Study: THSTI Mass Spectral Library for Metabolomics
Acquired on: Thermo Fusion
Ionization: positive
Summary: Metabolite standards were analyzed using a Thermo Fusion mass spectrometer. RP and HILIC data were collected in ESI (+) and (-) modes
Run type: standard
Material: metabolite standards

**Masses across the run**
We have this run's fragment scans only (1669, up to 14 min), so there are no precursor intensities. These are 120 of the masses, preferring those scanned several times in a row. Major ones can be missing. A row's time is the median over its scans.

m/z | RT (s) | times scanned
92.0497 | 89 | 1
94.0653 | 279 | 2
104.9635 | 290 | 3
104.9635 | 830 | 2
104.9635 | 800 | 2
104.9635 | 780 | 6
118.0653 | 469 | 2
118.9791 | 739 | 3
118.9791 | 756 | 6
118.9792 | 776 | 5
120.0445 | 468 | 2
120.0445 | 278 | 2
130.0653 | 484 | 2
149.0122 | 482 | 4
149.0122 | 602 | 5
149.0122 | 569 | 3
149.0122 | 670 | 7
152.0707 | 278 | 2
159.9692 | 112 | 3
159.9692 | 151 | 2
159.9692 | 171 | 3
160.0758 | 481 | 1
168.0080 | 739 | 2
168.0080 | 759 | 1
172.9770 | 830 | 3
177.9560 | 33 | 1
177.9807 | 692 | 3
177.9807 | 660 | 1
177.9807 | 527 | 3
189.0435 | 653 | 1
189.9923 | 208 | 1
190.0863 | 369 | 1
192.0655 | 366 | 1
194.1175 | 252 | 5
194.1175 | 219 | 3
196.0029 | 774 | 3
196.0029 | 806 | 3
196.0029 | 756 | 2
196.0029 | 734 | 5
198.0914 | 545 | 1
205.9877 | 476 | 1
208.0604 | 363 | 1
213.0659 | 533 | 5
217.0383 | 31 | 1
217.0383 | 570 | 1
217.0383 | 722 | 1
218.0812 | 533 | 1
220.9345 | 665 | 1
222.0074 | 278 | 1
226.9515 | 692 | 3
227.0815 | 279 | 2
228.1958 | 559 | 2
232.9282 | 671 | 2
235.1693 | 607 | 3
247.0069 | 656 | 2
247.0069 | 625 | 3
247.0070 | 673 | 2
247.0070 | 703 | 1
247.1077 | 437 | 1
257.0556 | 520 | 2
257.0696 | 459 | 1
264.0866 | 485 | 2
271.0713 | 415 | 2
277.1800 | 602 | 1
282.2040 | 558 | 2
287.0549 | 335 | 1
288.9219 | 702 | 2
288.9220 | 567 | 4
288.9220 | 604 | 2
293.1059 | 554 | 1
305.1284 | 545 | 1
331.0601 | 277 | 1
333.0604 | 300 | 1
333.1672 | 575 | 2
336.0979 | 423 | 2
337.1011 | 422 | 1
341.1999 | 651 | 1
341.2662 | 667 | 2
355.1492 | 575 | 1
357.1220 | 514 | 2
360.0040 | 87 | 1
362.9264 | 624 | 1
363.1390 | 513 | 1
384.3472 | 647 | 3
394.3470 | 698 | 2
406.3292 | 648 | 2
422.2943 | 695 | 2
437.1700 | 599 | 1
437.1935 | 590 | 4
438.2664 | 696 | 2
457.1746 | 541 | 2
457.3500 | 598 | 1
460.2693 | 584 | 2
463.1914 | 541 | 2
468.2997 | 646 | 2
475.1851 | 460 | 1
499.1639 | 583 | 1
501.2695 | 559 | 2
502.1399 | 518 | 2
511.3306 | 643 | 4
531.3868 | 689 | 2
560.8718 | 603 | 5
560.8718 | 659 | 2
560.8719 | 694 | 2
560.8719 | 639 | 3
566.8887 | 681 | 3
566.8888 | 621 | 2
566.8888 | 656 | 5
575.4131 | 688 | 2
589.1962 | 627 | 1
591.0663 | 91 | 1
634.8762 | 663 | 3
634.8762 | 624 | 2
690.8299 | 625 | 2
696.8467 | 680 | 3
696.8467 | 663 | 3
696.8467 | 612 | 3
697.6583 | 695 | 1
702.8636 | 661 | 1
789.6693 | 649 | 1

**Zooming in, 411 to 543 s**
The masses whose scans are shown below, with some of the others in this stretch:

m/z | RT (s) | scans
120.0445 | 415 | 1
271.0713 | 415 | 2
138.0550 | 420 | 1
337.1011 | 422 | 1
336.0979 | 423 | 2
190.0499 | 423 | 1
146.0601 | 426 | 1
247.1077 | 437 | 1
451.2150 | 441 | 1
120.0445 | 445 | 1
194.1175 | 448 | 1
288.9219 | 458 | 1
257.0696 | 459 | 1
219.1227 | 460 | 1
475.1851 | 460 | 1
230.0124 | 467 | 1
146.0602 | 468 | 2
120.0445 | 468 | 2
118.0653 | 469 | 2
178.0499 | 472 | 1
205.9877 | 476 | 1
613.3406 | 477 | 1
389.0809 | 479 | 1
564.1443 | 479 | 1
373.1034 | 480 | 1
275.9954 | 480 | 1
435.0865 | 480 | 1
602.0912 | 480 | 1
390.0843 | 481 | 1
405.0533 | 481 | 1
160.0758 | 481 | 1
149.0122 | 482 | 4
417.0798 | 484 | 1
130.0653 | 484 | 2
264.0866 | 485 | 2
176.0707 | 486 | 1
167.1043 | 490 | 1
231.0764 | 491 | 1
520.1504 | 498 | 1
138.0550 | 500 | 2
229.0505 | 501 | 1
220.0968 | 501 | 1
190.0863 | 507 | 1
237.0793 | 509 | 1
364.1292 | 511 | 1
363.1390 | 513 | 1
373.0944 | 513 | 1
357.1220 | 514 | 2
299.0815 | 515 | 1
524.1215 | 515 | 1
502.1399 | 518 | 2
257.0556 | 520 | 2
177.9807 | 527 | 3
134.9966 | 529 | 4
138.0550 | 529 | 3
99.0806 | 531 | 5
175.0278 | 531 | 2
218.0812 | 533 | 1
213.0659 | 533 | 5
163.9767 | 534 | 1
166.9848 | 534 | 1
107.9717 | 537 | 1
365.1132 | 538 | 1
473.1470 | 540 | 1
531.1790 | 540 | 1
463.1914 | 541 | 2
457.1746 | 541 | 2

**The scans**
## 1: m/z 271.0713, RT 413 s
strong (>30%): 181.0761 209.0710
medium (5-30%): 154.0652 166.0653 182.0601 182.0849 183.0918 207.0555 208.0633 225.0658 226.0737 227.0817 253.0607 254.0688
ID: Tentative composition C14H11N2O4+. The call may need more than this one scan.

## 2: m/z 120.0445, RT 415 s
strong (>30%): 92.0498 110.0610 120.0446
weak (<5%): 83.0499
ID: Likely formula C7H5NO ([M+H]+, ion C7H6NO+).
Assigned peaks:
  m/z 92.0498 C6H6N+ loss of CO
  m/z 120.0446 precursor

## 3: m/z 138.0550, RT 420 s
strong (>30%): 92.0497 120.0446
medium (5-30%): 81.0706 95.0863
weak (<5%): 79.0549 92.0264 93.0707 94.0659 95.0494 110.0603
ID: Ion formula C7H8NO2+; adduct and structure open.
Assigned peaks:
  m/z 92.0497 C6H6N+ loss of CH2O2
  m/z 94.0659 C6H8N+ loss of CO2
  m/z 95.0494 C6H7O+ loss of HNCO
  m/z 110.0603 C6H8NO+ loss of CO
  m/z 120.0446 C7H6NO+ loss of H2O

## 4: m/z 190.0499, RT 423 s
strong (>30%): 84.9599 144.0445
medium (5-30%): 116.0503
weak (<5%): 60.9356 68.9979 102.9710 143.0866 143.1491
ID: Ion formula C10H8NO3+; adduct and structure open. May be an in-source fragment.
Assigned peaks:
  m/z 116.0503 C8H6N+ loss of C2H2O3
  m/z 144.0445 C9H6NO+ loss of CH2O2

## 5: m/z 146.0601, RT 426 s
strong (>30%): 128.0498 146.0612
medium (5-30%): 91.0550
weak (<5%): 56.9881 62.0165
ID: Ion formula C9H8NO+; adduct and structure open.
Assigned peaks:
  m/z 91.0550 C7H7+ loss of C2HNO
  m/z 128.0498 C9H6N+ loss of H2O
  m/z 146.0612 precursor

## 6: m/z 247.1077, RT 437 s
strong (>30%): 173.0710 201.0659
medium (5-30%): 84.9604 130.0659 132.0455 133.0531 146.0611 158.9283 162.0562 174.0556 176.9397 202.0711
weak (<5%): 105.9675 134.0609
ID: Mass differences fit C2H6O to 201.0659. Fragments with one fitting formula: 130.0659 C9H8N+.

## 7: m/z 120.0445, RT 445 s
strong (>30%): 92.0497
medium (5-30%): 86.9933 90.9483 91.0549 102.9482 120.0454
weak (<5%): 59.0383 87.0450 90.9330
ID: Ion formula C7H6NO+; adduct and structure open.
Assigned peaks:
  m/z 92.0497 C6H6N+ loss of CO
  m/z 120.0454 precursor
Candidates for C7H7NO2 [M+H-H2O]+, with the chance of each:
  2-Aminobenzoic acid, Nc1ccccc1C(=O)O (20%)
  other (80%)

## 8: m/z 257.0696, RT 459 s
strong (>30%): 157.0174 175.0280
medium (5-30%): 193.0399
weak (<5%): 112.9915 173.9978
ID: Reads as metal adduct ion.

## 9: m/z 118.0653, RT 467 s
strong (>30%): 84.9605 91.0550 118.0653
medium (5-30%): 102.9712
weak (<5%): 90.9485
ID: Ion formula C8H8N+; adduct and structure open.
Assigned peaks:
  m/z 91.0550 C7H7+ loss of HCN
  m/z 118.0653 precursor

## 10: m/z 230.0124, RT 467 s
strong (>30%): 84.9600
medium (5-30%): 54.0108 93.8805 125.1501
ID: Reads as inorganic or metal-containing ion.

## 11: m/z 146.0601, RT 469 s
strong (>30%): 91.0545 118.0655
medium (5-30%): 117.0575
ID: Ion formula C9H8NO+; adduct and structure open.
Assigned peaks:
  m/z 91.0545 C7H7+ loss of C2HNO
  m/z 117.0575 C8H7N+•
  m/z 118.0655 C8H8N+ loss of CO

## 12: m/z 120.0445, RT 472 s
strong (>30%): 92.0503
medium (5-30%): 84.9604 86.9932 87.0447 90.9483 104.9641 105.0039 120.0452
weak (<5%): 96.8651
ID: Ion formula C7H6NO+; adduct and structure open.
Assigned peaks:
  m/z 92.0503 C6H6N+ loss of CO
  m/z 120.0452 precursor
Candidates for C7H7NO2 [M+H-H2O]+, with the chance of each:
  2-Aminobenzoic acid, Nc1ccccc1C(=O)O (20%)
  other (80%)

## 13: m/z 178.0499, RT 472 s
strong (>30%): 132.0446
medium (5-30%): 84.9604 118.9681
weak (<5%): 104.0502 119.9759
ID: Likely formula C9H7NO3 ([M+H]+, ion C9H8NO3+).
Assigned peaks:
  m/z 132.0446 C8H6NO+ loss of CH2O2

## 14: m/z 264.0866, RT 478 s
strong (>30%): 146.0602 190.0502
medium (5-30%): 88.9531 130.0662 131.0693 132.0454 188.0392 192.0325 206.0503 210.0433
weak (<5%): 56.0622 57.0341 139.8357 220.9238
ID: Mass differences fit C5H8O4 to 132.0454. Fragments with one fitting formula: 130.0662 C9H8N+. Possible markers: 130.0662 (indole methylene).

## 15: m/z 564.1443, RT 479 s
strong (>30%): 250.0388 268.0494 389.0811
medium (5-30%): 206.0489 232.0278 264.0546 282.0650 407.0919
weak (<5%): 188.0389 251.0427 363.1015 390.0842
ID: No annotation.

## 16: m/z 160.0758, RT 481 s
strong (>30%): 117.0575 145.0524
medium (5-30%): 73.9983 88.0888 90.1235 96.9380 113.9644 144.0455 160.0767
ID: Likely formula C10H9NO ([M+H]+, ion C10H10NO+).
Assigned peaks:
  m/z 117.0575 C8H7N+•
  m/z 144.0455 C9H6NO+ loss of CH4
  m/z 145.0524 C9H7NO+•
  m/z 160.0767 precursor
Candidates for C10H9NO [M+H]+, with the chance of each:
  6-methoxyquinoline, COc1ccc2ncccc2c1 (49%)
  N-(2-methoxyphenyl)prop-2-yn-1-imine, C#CC=Nc1ccccc1OC (12%)
  7-ethylindol-2-one, CCc1cccc2c1=NC(=O)C=2 (4%)
  other (35%)

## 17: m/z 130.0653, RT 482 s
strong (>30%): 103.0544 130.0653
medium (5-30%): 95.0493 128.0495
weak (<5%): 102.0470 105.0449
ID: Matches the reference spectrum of Quinoline. Formula C9H7N, ion [M+H]+, structure c1ccc2ncccc2c1. The spectrum does not separate it from Isoquinoline (c1ccc2cnccc2c1).
Assigned peaks:
  m/z 103.0544 C8H7+ loss of HCN
  m/z 130.0653 precursor

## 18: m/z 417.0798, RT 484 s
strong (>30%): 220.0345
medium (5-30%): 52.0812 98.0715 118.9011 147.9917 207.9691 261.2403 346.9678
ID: Fragments with one fitting formula: 98.0715 C4H8N3+. Ranked ion formulas (unconfirmed): C11H18N6NaO8S+ 0.16.

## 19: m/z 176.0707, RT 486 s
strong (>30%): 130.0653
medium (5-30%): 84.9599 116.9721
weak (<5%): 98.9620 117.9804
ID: Likely formula C10H9NO2 ([M+H]+, ion C10H10NO2+).
Assigned peaks:
  m/z 130.0653 C9H8N+ loss of CH2O2
Candidates for C10H9NO2 [M+H]+, with the chance of each:
  Indole-3-acetic acid, O=C(O)Cc1c[nH]c2ccccc12 (22%)
  2-indolizin-2-ylacetic acid, O=C(O)Cc1cc2ccccn2c1 (3%)
  other (75%)

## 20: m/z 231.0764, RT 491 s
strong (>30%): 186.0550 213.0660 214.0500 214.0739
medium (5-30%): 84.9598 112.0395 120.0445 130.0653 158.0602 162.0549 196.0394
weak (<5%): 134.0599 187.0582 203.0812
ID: Tentative composition C12H11N2O3+. This ion alone may not settle the call.

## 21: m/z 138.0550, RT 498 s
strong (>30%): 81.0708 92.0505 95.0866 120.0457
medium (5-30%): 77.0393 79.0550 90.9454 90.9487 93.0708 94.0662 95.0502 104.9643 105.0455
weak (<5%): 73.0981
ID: Ion formula C7H8NO2+; adduct and structure open. Some main peaks are unassigned, so the spectrum may be mixed.

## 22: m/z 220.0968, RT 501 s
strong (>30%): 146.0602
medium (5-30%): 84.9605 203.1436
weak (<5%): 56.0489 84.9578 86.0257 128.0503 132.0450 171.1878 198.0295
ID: Ion formula C12H14NO3+; adduct and structure open.
Assigned peaks:
  m/z 128.0503 C9H6N+ loss of C3H8O3
  m/z 132.0450 C8H6NO+ loss of C4H8O2
  m/z 146.0602 C9H8NO+ loss of C3H6O2

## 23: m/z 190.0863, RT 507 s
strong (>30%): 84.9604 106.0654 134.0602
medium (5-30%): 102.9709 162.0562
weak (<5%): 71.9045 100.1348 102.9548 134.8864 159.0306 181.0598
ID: Likely formula C11H11NO2 ([M+H]+, ion C11H12NO2+).
Assigned peaks:
  m/z 106.0654 C7H8N+ loss of C4H4O2
  m/z 134.0602 C8H8NO+ loss of C3H4O
  m/z 162.0562 C9H8NO2+ loss of C2H4

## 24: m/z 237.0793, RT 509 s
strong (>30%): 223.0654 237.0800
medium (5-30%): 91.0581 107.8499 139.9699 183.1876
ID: Ranked ion formulas (unconfirmed): C9H17O5S+ 0.44.

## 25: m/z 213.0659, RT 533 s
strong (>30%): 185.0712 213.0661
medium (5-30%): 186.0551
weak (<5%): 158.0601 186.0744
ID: Tentatively 2-Amino-3H-phenoxazin-3-one, Nc1cc2nc3ccccc3oc-2cc1=O (C12H8N2O2, [M+H]+). A better scan would help confirm this.
Assigned peaks:
  m/z 185.0712 C11H9N2O+ loss of CO
  m/z 213.0661 precursor
Candidates for C12H8N2O2 [M+H]+, with the chance of each:
  2-Amino-3H-phenoxazin-3-one, Nc1cc2nc3ccccc3oc-2cc1=O (64%)
  other (36%)

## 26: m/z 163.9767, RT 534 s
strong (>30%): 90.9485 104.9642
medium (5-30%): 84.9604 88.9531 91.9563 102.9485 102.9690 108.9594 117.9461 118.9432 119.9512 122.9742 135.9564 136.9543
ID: Reads as inorganic or metal-containing ion.

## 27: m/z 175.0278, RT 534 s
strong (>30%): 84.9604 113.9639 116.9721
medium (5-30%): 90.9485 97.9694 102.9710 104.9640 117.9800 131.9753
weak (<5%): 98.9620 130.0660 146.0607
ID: Reads as inorganic or metal-containing ion.

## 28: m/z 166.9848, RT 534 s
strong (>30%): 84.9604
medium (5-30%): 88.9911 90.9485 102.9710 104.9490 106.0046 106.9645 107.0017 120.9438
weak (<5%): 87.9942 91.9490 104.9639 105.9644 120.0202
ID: Reads as inorganic or metal-containing ion.

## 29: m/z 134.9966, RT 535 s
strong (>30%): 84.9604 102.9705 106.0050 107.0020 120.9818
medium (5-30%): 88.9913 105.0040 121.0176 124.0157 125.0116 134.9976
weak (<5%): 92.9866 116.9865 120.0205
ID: Reads as calcium adduct ion (CaC2H7O4+).

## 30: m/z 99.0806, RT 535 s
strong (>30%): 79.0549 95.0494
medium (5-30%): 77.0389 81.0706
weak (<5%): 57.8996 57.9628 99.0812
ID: Likely formula C6H10O ([M+H]+, ion C6H11O+).

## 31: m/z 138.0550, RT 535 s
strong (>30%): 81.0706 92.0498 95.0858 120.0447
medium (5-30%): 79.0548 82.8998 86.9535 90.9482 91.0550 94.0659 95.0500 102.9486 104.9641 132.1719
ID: Ion formula C7H8NO2+; adduct and structure open. Some main peaks are unassigned, so the spectrum may be mixed.

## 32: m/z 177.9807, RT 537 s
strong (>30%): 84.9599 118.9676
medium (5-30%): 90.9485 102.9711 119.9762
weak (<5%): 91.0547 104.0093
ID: Reads as inorganic or metal-containing ion.

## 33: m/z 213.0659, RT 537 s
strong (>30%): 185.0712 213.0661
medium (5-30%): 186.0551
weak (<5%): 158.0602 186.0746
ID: Tentatively 2-Amino-3H-phenoxazin-3-one, Nc1cc2nc3ccccc3oc-2cc1=O (C12H8N2O2, [M+H]+). A better scan would help confirm this.
Assigned peaks:
  m/z 158.0602 C10H8NO+ loss of C2HNO
  m/z 185.0712 C11H9N2O+ loss of CO
  m/z 213.0661 precursor
Candidates for C12H8N2O2 [M+H]+, with the chance of each:
  2-Amino-3H-phenoxazin-3-one, Nc1cc2nc3ccccc3oc-2cc1=O (58%)
  other (42%)

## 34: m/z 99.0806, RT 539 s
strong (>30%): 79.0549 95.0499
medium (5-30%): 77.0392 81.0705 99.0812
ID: Likely formula C6H10O ([M+H]+, ion C6H11O+).

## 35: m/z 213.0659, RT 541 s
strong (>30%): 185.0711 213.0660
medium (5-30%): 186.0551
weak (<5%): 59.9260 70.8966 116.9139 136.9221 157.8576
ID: Tentatively 2-Amino-3H-phenoxazin-3-one, Nc1cc2nc3ccccc3oc-2cc1=O (C12H8N2O2, [M+H]+).

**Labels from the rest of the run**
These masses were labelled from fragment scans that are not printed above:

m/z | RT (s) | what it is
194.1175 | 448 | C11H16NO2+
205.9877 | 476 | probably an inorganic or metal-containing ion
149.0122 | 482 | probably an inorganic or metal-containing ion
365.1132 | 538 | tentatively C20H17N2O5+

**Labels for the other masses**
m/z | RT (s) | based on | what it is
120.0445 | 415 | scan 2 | probably C7H5NO [M+H]+
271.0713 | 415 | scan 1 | tentatively C14H11N2O4+
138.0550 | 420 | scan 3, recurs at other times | C7H8NO2+ (perhaps background, or a peak's tail)
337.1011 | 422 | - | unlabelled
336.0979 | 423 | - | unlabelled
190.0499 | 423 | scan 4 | probably C10H8NO3+
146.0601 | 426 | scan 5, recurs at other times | C9H8NO+ (perhaps background, or a peak's tail)
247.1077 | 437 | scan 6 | unlabelled
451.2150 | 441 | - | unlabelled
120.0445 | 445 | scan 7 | C7H6NO+
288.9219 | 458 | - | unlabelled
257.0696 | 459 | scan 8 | probably a metal adduct ion
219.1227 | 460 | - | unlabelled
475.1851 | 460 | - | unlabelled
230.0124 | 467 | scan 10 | probably an inorganic or metal-containing ion
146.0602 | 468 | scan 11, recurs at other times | C9H8NO+ (perhaps background, or a peak's tail)
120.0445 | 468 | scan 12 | C7H6NO+
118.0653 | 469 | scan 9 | C8H8N+
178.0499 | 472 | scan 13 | probably C9H7NO3 [M+H]+
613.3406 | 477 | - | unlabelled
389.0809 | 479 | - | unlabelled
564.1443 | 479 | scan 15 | unlabelled
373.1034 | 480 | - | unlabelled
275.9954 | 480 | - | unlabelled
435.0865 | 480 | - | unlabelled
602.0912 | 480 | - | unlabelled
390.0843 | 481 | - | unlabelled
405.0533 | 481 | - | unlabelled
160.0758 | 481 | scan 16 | probably C10H9NO [M+H]+
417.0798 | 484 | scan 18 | unlabelled
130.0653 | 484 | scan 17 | putatively Quinoline or an isomer, C9H7N [M+H]+
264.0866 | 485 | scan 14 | unlabelled
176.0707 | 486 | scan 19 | probably C10H9NO2 [M+H]+
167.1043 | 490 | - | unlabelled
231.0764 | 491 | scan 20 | tentatively C12H11N2O3+
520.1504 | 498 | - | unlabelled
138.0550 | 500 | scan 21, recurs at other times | probably C7H8NO2+ (the spectrum may be mixed) (perhaps background, or a peak's tail)
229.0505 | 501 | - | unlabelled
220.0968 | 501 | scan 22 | C12H14NO3+
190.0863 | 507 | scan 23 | probably C11H11NO2 [M+H]+
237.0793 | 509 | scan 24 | unlabelled
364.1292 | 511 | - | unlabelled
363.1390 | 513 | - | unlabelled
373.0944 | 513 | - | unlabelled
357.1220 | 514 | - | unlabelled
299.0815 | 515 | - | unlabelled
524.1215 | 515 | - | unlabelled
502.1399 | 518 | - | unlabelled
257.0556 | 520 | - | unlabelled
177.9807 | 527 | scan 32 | probably an inorganic or metal-containing ion
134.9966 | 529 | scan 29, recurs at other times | probably a calcium adduct ion (perhaps background, or a peak's tail)
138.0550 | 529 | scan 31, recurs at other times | probably C7H8NO2+ (the spectrum may be mixed) (perhaps background, or a peak's tail)
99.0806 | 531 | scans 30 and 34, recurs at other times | probably C6H10O [M+H]+ (perhaps background, or a peak's tail)
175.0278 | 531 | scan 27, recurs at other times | probably an inorganic or metal-containing ion (perhaps background, or a peak's tail)
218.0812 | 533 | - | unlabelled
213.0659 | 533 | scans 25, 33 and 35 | tentatively 2-Amino-3H-phenoxazin-3-one, C12H8N2O2 [M+H]+
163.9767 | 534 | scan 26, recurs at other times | probably an inorganic or metal-containing ion (perhaps background, or a peak's tail)
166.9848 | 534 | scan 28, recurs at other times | probably an inorganic or metal-containing ion (perhaps background, or a peak's tail)
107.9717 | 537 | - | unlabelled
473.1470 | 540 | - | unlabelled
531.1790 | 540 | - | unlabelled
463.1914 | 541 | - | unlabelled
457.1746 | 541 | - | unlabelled